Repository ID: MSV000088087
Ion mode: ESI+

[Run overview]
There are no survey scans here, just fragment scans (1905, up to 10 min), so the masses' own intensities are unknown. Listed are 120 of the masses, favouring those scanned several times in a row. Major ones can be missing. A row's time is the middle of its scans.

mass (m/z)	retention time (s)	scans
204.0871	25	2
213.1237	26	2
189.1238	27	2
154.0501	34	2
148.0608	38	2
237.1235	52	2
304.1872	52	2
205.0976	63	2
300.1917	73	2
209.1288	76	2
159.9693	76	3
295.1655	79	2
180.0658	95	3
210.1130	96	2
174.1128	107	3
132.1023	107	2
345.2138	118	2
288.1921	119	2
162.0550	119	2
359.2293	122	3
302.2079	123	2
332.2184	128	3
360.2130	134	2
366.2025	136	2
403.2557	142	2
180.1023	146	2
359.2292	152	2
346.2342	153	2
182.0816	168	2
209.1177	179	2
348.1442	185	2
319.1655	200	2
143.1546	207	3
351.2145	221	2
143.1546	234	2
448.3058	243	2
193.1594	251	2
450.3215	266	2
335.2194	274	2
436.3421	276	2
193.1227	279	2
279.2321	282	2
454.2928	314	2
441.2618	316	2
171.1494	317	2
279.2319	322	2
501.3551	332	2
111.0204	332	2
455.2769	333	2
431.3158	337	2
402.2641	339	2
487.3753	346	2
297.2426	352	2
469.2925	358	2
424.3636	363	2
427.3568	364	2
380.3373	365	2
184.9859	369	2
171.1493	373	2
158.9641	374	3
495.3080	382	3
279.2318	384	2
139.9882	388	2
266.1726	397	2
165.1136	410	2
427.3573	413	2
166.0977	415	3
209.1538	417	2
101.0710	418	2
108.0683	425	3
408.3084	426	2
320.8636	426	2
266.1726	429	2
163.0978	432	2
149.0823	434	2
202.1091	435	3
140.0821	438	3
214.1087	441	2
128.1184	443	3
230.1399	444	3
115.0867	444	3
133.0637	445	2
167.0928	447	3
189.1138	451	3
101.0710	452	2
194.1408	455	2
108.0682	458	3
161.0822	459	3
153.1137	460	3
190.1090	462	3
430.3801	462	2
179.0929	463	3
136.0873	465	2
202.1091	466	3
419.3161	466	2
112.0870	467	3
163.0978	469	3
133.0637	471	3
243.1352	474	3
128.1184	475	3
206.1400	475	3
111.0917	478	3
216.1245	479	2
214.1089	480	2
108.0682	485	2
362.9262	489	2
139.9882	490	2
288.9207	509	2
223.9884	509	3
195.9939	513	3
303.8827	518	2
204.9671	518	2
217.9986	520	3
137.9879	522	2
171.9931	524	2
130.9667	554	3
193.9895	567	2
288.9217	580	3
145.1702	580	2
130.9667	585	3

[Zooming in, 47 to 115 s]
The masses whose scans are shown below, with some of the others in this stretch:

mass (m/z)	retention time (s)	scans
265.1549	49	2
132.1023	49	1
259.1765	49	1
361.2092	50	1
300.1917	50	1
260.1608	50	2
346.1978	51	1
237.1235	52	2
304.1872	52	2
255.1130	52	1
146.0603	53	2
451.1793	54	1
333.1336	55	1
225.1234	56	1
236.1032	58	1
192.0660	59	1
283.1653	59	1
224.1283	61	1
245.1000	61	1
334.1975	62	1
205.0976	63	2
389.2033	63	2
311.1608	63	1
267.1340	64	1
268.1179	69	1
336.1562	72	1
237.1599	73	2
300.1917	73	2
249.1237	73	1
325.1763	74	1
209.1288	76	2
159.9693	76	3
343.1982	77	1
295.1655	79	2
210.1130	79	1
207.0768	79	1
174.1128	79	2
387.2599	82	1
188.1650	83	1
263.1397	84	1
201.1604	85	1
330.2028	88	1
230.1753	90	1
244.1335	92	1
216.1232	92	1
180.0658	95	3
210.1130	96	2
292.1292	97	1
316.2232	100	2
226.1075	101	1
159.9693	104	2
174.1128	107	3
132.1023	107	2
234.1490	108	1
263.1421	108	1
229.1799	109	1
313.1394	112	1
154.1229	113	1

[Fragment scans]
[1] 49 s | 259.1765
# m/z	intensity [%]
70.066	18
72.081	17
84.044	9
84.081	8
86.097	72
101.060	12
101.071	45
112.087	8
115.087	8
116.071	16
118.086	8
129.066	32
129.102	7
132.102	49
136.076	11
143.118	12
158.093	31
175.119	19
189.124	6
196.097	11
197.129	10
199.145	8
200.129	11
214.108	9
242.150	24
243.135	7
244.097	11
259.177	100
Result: Ion C11H23N4O3+, likely [M+H]+ of C11H22N4O3; structure open. Likely class: Carboxylic acids and derivatives.
Peak formulas, by exact mass: m/z 259.177 precursor | m/z 242.150 C11H20N3O3+ (NH3 lost) | m/z 200.129 C10H18NO3+ (CH5N3 lost) | m/z 199.145 C10H19N2O2+ (CH4N2O lost) | m/z 197.129 C10H17N2O2+ (CH6N2O lost) | m/z 189.124 C8H17N2O3+ (C3H6N2 lost) | m/z 175.119 C6H15N4O2+ (C5H8O lost) | m/z 158.093 C6H12N3O2+ (C5H11NO lost) | m/z 143.118 C7H15N2O+ (C4H8N2O2 lost) | m/z 136.076 C8H10NO+ | m/z 132.102 C6H14NO2+ (C5H9N3O lost) | m/z 129.102 C6H13N2O+ (C5H10N2O2 lost) | m/z 129.066 C5H9N2O2+ (C6H14N2O lost) | m/z 118.086 C5H12NO2+ (C6H11N3O lost) | m/z 116.071 C5H10NO2+ (C6H13N3O lost) | m/z 115.087 C5H11N2O+ (C6H12N2O2 lost) | m/z 112.087 C5H10N3+ (C6H13NO3 lost) | m/z 101.071 C4H9N2O+ (C7H14N2O2 lost) | m/z 101.060 C5H9O2+ (C6H14N4O lost) | m/z 86.097 C5H12N+ (C6H11N3O3 lost) | m/z 84.081 C5H10N+ (C6H13N3O3 lost) | m/z 84.044 C4H6NO+ (C7H17N3O2 lost) | m/z 72.081 C4H10N+ (C7H13N3O3 lost) | m/z 70.066 C4H8N+ (C7H15N3O3 lost)

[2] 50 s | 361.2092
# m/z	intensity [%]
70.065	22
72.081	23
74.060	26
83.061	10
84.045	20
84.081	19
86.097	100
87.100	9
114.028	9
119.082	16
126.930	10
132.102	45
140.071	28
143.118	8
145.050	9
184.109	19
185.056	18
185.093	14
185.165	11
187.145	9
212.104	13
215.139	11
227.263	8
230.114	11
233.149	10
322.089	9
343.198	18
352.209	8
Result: Ion C15H29N4O6+, likely [M+H]+ of C15H28N4O6; structure open.
Peak formulas, by exact mass: m/z 343.198 C15H27N4O5+ (H2O lost) | m/z 233.149 C10H21N2O4+ (C5H8N2O2 lost) | m/z 230.114 C9H16N3O4+ (C6H13NO2 lost) | m/z 215.139 C10H19N2O3+ (C5H10N2O3 lost) | m/z 212.104 C9H14N3O3+ (C6H15NO3 lost) | m/z 187.145 C9H19N2O2+ (C6H10N2O4 lost) | m/z 185.165 C10H21N2O+ (C5H8N2O5 lost) | m/z 185.093 C8H13N2O3+ (C7H16N2O3 lost) | m/z 185.056 C7H9N2O4+ (C8H20N2O2 lost) | m/z 184.109 C8H14N3O2+ (C7H15NO4 lost) | m/z 145.050 C6H9O4+ | m/z 143.118 C7H15N2O+ | m/z 140.071 C7H10NO2+ | m/z 132.102 C6H14NO2+ | m/z 119.082 C4H11N2O2+ | m/z 86.097 C5H12N+ | m/z 84.081 C5H10N+ | m/z 84.045 C4H6NO+ | m/z 83.061 C4H7N2+ | m/z 74.060 C3H8NO+ | m/z 72.081 C4H10N+ | m/z 70.065 C4H8N+

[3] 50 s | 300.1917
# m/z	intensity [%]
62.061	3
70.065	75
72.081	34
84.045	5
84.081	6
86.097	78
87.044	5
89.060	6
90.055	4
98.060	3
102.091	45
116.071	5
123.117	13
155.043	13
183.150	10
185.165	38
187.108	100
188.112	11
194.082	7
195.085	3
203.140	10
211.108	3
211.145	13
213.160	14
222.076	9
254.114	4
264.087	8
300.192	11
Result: Ion C14H26N3O4+, likely [M+H]+ of C14H25N3O4; structure open.
Candidates for C14H25N3O4 [M+H]+, with the chance of each: Ile-Pro-Ala, CCC(C)C(N)C(=O)N1CCCC1C(=O)NC(C)C(=O)O 0.17 | Leu-Pro-Ala, CC(C)CC(N)C(=O)N1CCCC1C(=O)NC(C)C(=O)O 0.03 | not listed 0.80
Peak formulas, by exact mass: m/z 300.192 precursor | m/z 213.160 C11H21N2O2+ (C3H5NO2 lost) | m/z 211.145 C11H19N2O2+ (C3H7NO2 lost) | m/z 203.140 C9H19N2O3+ (C5H7NO lost) | m/z 187.108 C8H15N2O3+ (C6H11NO lost) | m/z 185.165 C10H21N2O+ (C4H5NO3 lost) | m/z 183.150 C10H19N2O+ (C4H7NO3 lost) | m/z 123.117 C9H15+ (C5H11N3O4 lost) | m/z 116.071 C5H10NO2+ (C9H16N2O2 lost) | m/z 102.091 C5H12NO+ (C9H14N2O3 lost) | m/z 87.044 C4H7O2+ | m/z 86.097 C5H12N+ | m/z 84.081 C5H10N+ | m/z 84.045 C4H6NO+ | m/z 72.081 C4H10N+ | m/z 70.065 C4H8N+

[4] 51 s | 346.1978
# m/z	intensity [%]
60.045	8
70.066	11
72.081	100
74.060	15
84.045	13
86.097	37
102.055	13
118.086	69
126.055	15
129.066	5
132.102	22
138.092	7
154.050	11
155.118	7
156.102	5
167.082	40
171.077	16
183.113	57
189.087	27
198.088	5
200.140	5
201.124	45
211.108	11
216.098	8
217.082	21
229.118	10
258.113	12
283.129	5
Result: [M+H]+ of C15H27N3O6; a weak lead is Glu-Val-Val, CC(C)C(NC(=O)C(NC(=O)C(N)CCC(=O)O)C(C)C)C(=O)O or something close to it. Likely class: Polypeptides.
Peak formulas, by exact mass: m/z 283.129 C13H19N2O5+ | m/z 229.118 C10H17N2O4+ (C5H11NO2 lost) | m/z 217.082 C8H13N2O5+ (C7H15NO lost) | m/z 216.098 C8H14N3O4+ (C7H14O2 lost) | m/z 211.108 C10H15N2O3+ (C5H13NO3 lost) | m/z 201.124 C9H17N2O3+ (C6H11NO3 lost) | m/z 200.140 C9H18N3O2+ (C6H10O4 lost) | m/z 198.088 C8H12N3O3+ (C7H16O3 lost) | m/z 189.087 C7H13N2O4+ (C8H15NO2 lost) | m/z 183.113 C9H15N2O2+ (C6H13NO4 lost) | m/z 171.077 C7H11N2O3+ (C8H17NO3 lost) | m/z 167.082 C8H11N2O2+ (C7H17NO4 lost) | m/z 156.102 C8H14NO2+ (C7H14N2O4 lost) | m/z 155.118 C8H15N2O+ (C7H13NO5 lost) | m/z 154.050 C7H8NO3+ (C8H20N2O3 lost) | m/z 138.092 C8H12NO+ | m/z 132.102 C6H14NO2+ | m/z 129.066 C5H9N2O2+ | m/z 126.055 C6H8NO2+ | m/z 118.086 C5H12NO2+ | m/z 102.055 C4H8NO2+ | m/z 86.097 C5H12N+ | m/z 84.045 C4H6NO+ | m/z 74.060 C3H8NO+ | m/z 72.081 C4H10N+ | m/z 70.066 C4H8N+ | m/z 60.045 C2H6NO+

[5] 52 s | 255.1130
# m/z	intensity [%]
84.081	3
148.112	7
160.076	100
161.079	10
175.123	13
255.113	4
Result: Level 4: C15H14N2O2 | [M+H]+.
Peak formulas, by exact mass: m/z 255.113 precursor | m/z 160.076 C10H10NO+ (C5H5NO lost)

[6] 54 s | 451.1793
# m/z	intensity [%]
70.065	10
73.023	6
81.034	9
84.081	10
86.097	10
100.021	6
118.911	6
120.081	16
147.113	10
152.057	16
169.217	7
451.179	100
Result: Tentatively Acyclovir, Nc1nc(O)c2ncn(COCCO)c2n1 (C8H11N5O3, [2M+H]+). Another ion of the same compound would help confirm this.
Peak formulas, by exact mass: m/z 451.179 precursor | m/z 152.057 C5H6N5O+ | m/z 147.113 C6H15N2O2+ | m/z 120.081 C8H10N+ | m/z 86.097 C5H12N+ | m/z 84.081 C5H10N+ | m/z 81.034 C5H5O+ | m/z 70.065 C4H8N+

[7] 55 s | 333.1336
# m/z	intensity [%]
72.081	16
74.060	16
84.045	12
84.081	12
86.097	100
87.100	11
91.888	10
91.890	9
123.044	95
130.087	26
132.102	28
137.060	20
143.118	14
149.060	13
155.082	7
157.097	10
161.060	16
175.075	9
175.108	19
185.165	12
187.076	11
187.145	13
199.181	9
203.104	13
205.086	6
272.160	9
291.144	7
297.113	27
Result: Mass differences fit 2 H2O to 297.113, C6H10O4 to 187.076. Fragments with one fitting formula: 157.097 C7H13N2O2+, 155.082 C7H11N2O2+, 143.118 C7H15N2O+, 137.060 C8H9O2+, 132.102 C6H14NO2+, 130.087 C6H12NO2+, 123.044 C7H7O2+, 86.097 C5H12N+, 84.081 C5H10N+, 84.045 C4H6NO+, 74.060 C3H8NO+, 72.081 C4H10N+. Often a marker: 86.097 (leucine or isoleucine immonium); isomers are possible.

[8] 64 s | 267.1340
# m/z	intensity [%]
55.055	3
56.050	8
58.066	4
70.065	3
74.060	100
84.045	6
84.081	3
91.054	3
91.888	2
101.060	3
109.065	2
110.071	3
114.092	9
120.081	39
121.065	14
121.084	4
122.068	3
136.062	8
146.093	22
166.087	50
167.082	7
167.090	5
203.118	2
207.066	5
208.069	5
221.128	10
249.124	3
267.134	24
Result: [M+H]+ of C13H18N2O4. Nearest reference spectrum H-Thr-Phe-OH, CC(O)C(N)C(=O)NC(Cc1ccccc1)C(=O)O; the fit is partial, so an isomer is as likely.
Peak formulas, by exact mass: m/z 267.134 precursor | m/z 249.124 C13H17N2O3+ (H2O lost) | m/z 221.128 C12H17N2O2+ (CH2O2 lost) | m/z 203.118 C12H15N2O+ (CH2O2 + H2O lost) | m/z 166.087 C9H12NO2+ (C4H7NO2 lost) | m/z 120.081 C8H10N+ (C5H9NO4 lost) | m/z 91.054 C7H7+ (C6H12N2O4 lost) | m/z 84.081 C5H10N+ (C8H9NO4 lost) | m/z 84.045 C4H6NO+ (C9H13NO3 lost) | m/z 74.060 C3H8NO+ (C10H11NO3 lost) | m/z 70.065 C4H8N+ (C9H11NO4 lost) | m/z 58.066 C3H8N+ | m/z 56.050 C3H6N+

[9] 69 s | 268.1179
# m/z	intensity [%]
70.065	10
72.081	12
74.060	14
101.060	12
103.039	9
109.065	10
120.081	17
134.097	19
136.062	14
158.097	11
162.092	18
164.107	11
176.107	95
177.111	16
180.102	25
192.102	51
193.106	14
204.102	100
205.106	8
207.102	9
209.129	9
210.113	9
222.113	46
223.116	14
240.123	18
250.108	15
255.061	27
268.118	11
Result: Ion formula C13H18NO5+; adduct and structure open.
Peak formulas, by exact mass: m/z 268.118 precursor | m/z 250.108 C13H16NO4+ (H2O lost) | m/z 240.123 C12H18NO4+ (CO lost) | m/z 222.113 C12H16NO3+ (CH2O2 lost) | m/z 210.113 C11H16NO3+ (C2H2O2 lost) | m/z 207.102 C12H15O3+ (CH3NO2 lost) | m/z 204.102 C12H14NO2+ (CH2O2 + H2O lost) | m/z 192.102 C11H14NO2+ (C2H4O3 lost) | m/z 180.102 C10H14NO2+ (C3H4O3 lost) | m/z 176.107 C11H14NO+ (C2H4O4 lost) | m/z 164.107 C10H14NO+ (C3H4O4 lost) | m/z 162.092 C10H12NO+ (C3H6O4 lost) | m/z 158.097 C11H12N+ (C2H6O5 lost) | m/z 134.097 C9H12N+ (C4H6O5 lost) | m/z 120.081 C8H10N+ (C5H8O5 lost) | m/z 109.065 C7H9O+ (C6H9NO4 lost) | m/z 103.039 C4H7O3+ (C9H11NO2 lost) | m/z 101.060 C5H9O2+ (C8H9NO3 lost) | m/z 74.060 C3H8NO+ (C10H10O4 lost) | m/z 72.081 C4H10N+ (C9H8O5 lost) | m/z 70.065 C4H8N+ (C9H10O5 lost)

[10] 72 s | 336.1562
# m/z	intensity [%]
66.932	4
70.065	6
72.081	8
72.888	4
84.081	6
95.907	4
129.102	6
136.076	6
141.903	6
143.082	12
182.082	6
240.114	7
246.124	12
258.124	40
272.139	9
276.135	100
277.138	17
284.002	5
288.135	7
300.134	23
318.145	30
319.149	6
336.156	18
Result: Ion C16H22N3O5+, likely [M+H]+ of C16H21N3O5; structure open.
Peak formulas, by exact mass: m/z 336.156 precursor | m/z 318.145 C16H20N3O4+ (H2O lost) | m/z 300.134 C16H18N3O3+ (2 H2O lost) | m/z 288.135 C15H18N3O3+ (CH4O2 lost) | m/z 276.135 C14H18N3O3+ (C2H4O2 lost) | m/z 258.124 C14H16N3O2+ (C2H6O3 lost) | m/z 246.124 C13H16N3O2+ (C3H6O3 lost) | m/z 240.114 C14H14N3O+ | m/z 182.082 C9H12NO3+ (C7H10N2O2 lost) | m/z 143.082 C6H11N2O2+ (C10H11NO3 lost) | m/z 136.076 C8H10NO+ | m/z 129.102 C6H13N2O+ | m/z 84.081 C5H10N+ | m/z 72.081 C4H10N+ | m/z 70.065 C4H8N+

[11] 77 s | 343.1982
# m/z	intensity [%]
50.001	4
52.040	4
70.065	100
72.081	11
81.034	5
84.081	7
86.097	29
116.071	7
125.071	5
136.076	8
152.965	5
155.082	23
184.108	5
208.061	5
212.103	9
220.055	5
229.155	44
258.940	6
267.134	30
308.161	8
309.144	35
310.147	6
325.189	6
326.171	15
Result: Ion C15H27N4O5+, likely [M+H]+ of C15H26N4O5; structure open. Likely class: Carboxylic acids and derivatives.
Candidates for C15H26N4O5 [M+H]+, with the chance of each: Asn-Ile-Pro, CCC(C)C(NC(=O)C(N)CC(N)=O)C(=O)N1CCCC1C(=O)O 0.12 | Asn-Leu-Pro, CC(C)CC(NC(=O)C(N)CC(N)=O)C(=O)N1CCCC1C(=O)O 0.05 | not listed 0.83
Peak formulas, by exact mass: m/z 326.171 C15H24N3O5+ (NH3 lost) | m/z 308.161 C15H22N3O4+ (H2O + NH3 lost) | m/z 267.134 C13H19N2O4+ (C2H8N2O lost) | m/z 229.155 C11H21N2O3+ (C4H6N2O2 lost) | m/z 212.103 C9H14N3O3+ (C6H13NO2 lost) | m/z 184.108 C8H14N3O2+ (C7H13NO3 lost) | m/z 155.082 C7H11N2O2+ (C8H16N2O3 lost) | m/z 136.076 C8H10NO+ | m/z 125.071 C6H9N2O+ | m/z 116.071 C5H10NO2+ | m/z 86.097 C5H12N+ | m/z 84.081 C5H10N+ | m/z 81.034 C5H5O+ | m/z 72.081 C4H10N+ | m/z 70.065 C4H8N+

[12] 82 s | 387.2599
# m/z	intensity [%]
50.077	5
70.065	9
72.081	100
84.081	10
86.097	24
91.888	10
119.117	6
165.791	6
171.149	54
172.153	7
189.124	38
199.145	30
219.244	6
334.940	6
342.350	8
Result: Ion C18H35N4O5+, likely [M+H]+ of C18H34N4O5; structure open. Likely class: Polypeptides.
Candidates for C18H34N4O5 [M+H]+, with the chance of each: CC(NC(=O)C(NC(=O)C(NC(=O)C(N)C(C)C)C(C)C)C(C)C)C(=O)O (in silico) 0.14 | not listed 0.86
Peak formulas, by exact mass: m/z 199.145 C10H19N2O2+ (C8H16N2O3 lost) | m/z 189.124 C8H17N2O3+ (C10H18N2O2 lost) | m/z 171.149 C9H19N2O+ | m/z 119.117 C5H15N2O+ | m/z 86.097 C5H12N+ | m/z 84.081 C5H10N+ | m/z 72.081 C4H10N+ | m/z 70.065 C4H8N+

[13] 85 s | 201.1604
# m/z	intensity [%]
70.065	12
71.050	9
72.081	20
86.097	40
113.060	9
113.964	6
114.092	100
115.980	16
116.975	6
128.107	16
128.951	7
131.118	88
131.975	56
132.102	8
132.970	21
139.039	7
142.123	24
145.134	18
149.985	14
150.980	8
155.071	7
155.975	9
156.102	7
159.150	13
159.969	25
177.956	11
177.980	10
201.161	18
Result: Ion C10H21N2O2+, likely [M+H]+ of C10H20N2O2; structure open.
Peak formulas, by exact mass: m/z 201.161 precursor | m/z 159.150 C8H19N2O+ (C2H2O lost) | m/z 156.102 C8H14NO2+ (C2H7N lost) | m/z 145.134 C7H17N2O+ (C3H4O lost) | m/z 142.123 C8H16NO+ (C2H5NO lost) | m/z 132.102 C6H14NO2+ (C4H7N lost) | m/z 131.118 C6H15N2O+ (C4H6O lost) | m/z 128.107 C7H14NO+ (C3H7NO lost) | m/z 114.092 C6H12NO+ (C4H9NO lost) | m/z 113.060 C6H9O2+ (C4H12N2 lost) | m/z 86.097 C5H12N+ (C5H9NO2 lost) | m/z 72.081 C4H10N+ (C6H11NO2 lost) | m/z 71.050 C4H7O+ (C6H14N2O lost) | m/z 70.065 C4H8N+ (C6H13NO2 lost)

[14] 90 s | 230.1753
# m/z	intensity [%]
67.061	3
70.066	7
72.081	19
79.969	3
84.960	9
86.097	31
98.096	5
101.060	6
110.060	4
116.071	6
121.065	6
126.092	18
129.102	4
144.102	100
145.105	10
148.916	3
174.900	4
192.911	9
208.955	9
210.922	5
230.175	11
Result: Ion C12H24NO3+, likely [M+H]+ of C12H23NO3; structure open.
Peak formulas, by exact mass: m/z 230.175 precursor | m/z 144.102 C7H14NO2+ (C5H10O lost) | m/z 126.092 C7H12NO+ (C5H12O2 lost) | m/z 121.065 C8H9O+ | m/z 116.071 C5H10NO2+ (C7H14O lost) | m/z 101.060 C5H9O2+ (C7H15NO lost) | m/z 98.096 C6H12N+ (C6H12O3 lost) | m/z 86.097 C5H12N+ (C7H12O3 lost) | m/z 72.081 C4H10N+ (C8H14O3 lost) | m/z 70.066 C4H8N+ (C8H16O3 lost)

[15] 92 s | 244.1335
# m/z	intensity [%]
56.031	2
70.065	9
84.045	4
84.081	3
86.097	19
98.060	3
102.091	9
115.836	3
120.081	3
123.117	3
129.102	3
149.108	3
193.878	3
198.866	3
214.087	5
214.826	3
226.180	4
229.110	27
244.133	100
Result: Ion formula C15H18NO2+; adduct and structure open.
Peak formulas, by exact mass: m/z 244.133 precursor | m/z 229.110 C14H15NO2+• | m/z 214.087 C13H12NO2+ (C2H6 lost) | m/z 123.117 C9H15+ (C6H3NO2 lost) | m/z 120.081 C8H10N+ (C7H8O2 lost) | m/z 102.091 C5H12NO+ (C10H6O lost) | m/z 98.060 C5H8NO+ (C10H10O lost) | m/z 86.097 C5H12N+ (C10H6O2 lost) | m/z 84.081 C5H10N+ (C10H8O2 lost) | m/z 84.045 C4H6NO+ (C11H12O lost) | m/z 70.065 C4H8N+ (C11H10O2 lost)

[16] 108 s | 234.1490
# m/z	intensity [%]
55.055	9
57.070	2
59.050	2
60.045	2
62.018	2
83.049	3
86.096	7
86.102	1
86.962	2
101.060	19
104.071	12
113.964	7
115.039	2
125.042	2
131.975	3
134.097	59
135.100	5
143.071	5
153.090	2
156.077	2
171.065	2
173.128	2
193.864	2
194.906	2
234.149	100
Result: Ion formula C14H20NO2+; adduct and structure open.
Candidates, with the chance of each: O=C(O)CCCC[n+]1ccc2c(c1)CCCC2 as [M]+ (in silico) 0.08 | 4-(3,4-dihydro-1H-isoquinolin-2-yl)pentanoic acid, CC(CCC(=O)O)N1CCc2ccccc2C1 as [M+H]+ 0.03 | O=C(O)CCCC[n+]1cccc2c1CCCC2 as [M]+ (in silico) 0.03 | not listed 0.86
Peak formulas, by exact mass: m/z 234.149 precursor | m/z 134.097 C9H12N+ (C5H8O2 lost) | m/z 104.071 C4H10NO2+ (C10H10 lost) | m/z 101.060 C5H9O2+ (C9H11N lost) | m/z 86.096 C5H12N+ (C9H8O2 lost) | m/z 83.049 C5H7O+ (C9H13NO lost) | m/z 55.055 C4H7+ (C10H13NO2 lost)

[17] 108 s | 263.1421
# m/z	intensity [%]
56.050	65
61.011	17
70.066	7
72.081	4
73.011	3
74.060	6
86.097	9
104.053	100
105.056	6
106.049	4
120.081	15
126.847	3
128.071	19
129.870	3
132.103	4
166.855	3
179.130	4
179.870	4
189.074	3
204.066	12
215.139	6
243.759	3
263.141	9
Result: Ion C11H23N2O3S+, likely [M+H]+ of C11H22N2O3S; structure open. Likely class: Carboxylic acids and derivatives.
Peak formulas, by exact mass: m/z 263.141 precursor | m/z 215.139 C10H19N2O3+ (CH4S lost) | m/z 132.103 C6H14NO2+ (C5H9NOS lost) | m/z 128.071 C6H10NO2+ (C5H13NOS lost) | m/z 120.081 C8H10N+ | m/z 104.053 C4H10NS+ (C7H13NO3 lost) | m/z 86.097 C5H12N+ (C6H11NO3S lost) | m/z 74.060 C3H8NO+ (C8H15NO2S lost) | m/z 70.066 C4H8N+ (C7H15NO3S lost) | m/z 61.011 C2H5S+ | m/z 56.050 C3H6N+

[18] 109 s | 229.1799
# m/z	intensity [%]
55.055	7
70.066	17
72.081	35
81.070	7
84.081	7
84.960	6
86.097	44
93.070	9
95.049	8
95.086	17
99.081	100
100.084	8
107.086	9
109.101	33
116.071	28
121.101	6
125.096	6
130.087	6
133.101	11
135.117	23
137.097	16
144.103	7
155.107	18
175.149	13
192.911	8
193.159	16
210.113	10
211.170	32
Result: Mass differences fit H2O to 211.170, 2 H2O to 193.159, 3 H2O to 175.149. Fragments with one fitting formula: 155.107 C9H15O2+, 125.096 C8H13O+, 109.101 C8H13+, 99.081 C6H11O+, 95.086 C7H11+, 81.070 C6H9+, 55.055 C4H7+.

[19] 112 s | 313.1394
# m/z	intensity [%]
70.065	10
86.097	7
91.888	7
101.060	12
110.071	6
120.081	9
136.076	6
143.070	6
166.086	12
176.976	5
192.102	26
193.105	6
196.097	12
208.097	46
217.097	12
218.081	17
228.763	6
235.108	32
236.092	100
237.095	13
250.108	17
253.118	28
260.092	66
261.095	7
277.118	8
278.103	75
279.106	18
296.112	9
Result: Ion C14H21N2O6+, likely [M+H]+ of C14H20N2O6; structure open.
Peak formulas, by exact mass: m/z 278.103 C14H16NO5+ (H2O + NH3 lost) | m/z 277.118 C14H17N2O4+ (2 H2O lost) | m/z 260.092 C14H14NO4+ (2 H2O + NH3 lost) | m/z 253.118 C12H17N2O4+ (C2H4O2 lost) | m/z 250.108 C13H16NO4+ (CH5NO2 lost) | m/z 236.092 C12H14NO4+ (C2H7NO2 lost) | m/z 235.108 C12H15N2O3+ (C2H6O3 lost) | m/z 218.081 C12H12NO3+ | m/z 217.097 C12H13N2O2+ | m/z 208.097 C11H14NO3+ (C3H7NO3 lost) | m/z 196.097 C10H14NO3+ (C4H7NO3 lost) | m/z 192.102 C11H14NO2+ (C3H7NO4 lost) | m/z 166.086 C9H12NO2+ (C5H9NO4 lost) | m/z 143.070 C7H11O3+ (C7H10N2O3 lost) | m/z 136.076 C8H10NO+ (C6H11NO5 lost) | m/z 120.081 C8H10N+ (C6H11NO6 lost) | m/z 101.060 C5H9O2+ | m/z 86.097 C5H12N+ | m/z 70.065 C4H8N+

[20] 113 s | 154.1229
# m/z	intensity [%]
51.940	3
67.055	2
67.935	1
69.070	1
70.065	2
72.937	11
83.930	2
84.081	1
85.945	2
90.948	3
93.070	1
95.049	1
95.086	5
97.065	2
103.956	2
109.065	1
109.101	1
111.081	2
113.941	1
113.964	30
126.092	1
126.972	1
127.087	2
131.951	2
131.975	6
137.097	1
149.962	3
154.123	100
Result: Reads as inorganic or metal-containing ion.

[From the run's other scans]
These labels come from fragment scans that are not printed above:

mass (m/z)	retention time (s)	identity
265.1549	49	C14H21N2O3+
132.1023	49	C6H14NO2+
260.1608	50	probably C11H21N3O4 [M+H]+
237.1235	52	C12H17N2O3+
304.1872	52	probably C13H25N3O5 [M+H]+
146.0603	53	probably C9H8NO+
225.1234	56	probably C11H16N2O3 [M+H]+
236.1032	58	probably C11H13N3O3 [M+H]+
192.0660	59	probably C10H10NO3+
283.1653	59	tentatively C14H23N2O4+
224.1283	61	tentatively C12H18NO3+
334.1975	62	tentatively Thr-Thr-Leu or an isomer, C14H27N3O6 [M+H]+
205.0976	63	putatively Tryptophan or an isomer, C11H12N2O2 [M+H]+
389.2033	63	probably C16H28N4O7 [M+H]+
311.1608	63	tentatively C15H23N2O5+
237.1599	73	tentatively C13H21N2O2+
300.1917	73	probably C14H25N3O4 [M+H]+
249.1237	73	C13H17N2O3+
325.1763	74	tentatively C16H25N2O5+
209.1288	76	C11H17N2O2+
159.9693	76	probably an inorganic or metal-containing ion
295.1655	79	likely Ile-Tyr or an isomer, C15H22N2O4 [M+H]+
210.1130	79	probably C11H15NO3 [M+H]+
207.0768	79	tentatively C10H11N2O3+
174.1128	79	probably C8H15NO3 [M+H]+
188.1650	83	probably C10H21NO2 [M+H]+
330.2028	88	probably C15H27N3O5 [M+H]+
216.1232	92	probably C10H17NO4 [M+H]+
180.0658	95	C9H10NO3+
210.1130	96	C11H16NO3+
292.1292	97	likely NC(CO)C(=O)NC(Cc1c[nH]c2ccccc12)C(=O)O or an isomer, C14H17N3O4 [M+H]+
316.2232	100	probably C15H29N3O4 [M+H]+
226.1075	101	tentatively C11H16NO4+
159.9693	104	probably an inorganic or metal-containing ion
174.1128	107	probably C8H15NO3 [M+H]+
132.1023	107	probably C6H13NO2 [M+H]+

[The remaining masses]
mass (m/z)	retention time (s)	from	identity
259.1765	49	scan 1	probably C11H22N4O3 [M+H]+
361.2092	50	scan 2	probably C15H28N4O6 [M+H]+
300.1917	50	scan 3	probably C14H25N3O4 [M+H]+
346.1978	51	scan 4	tentatively Glu-Val-Val or an isomer, C15H27N3O6 [M+H]+
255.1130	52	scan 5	probably C15H14N2O2 [M+H]+
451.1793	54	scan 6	tentatively Acyclovir, C8H11N5O3 [2M+H]+
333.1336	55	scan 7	unlabelled
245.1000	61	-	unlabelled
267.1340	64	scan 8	tentatively H-Thr-Phe-OH or an isomer, C13H18N2O4 [M+H]+
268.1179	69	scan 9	C13H18NO5+
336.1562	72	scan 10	probably C16H21N3O5 [M+H]+
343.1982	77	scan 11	probably C15H26N4O5 [M+H]+
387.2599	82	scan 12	probably C18H34N4O5 [M+H]+
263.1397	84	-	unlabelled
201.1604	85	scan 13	probably C10H20N2O2 [M+H]+
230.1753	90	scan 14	probably C12H23NO3 [M+H]+
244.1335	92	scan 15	C15H18NO2+
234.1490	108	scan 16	C14H20NO2+
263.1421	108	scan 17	probably C11H22N2O3S [M+H]+
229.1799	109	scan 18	unlabelled
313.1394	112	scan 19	probably C14H20N2O6 [M+H]+
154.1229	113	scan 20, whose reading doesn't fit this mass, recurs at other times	unlabelled (perhaps background, or a peak's tail)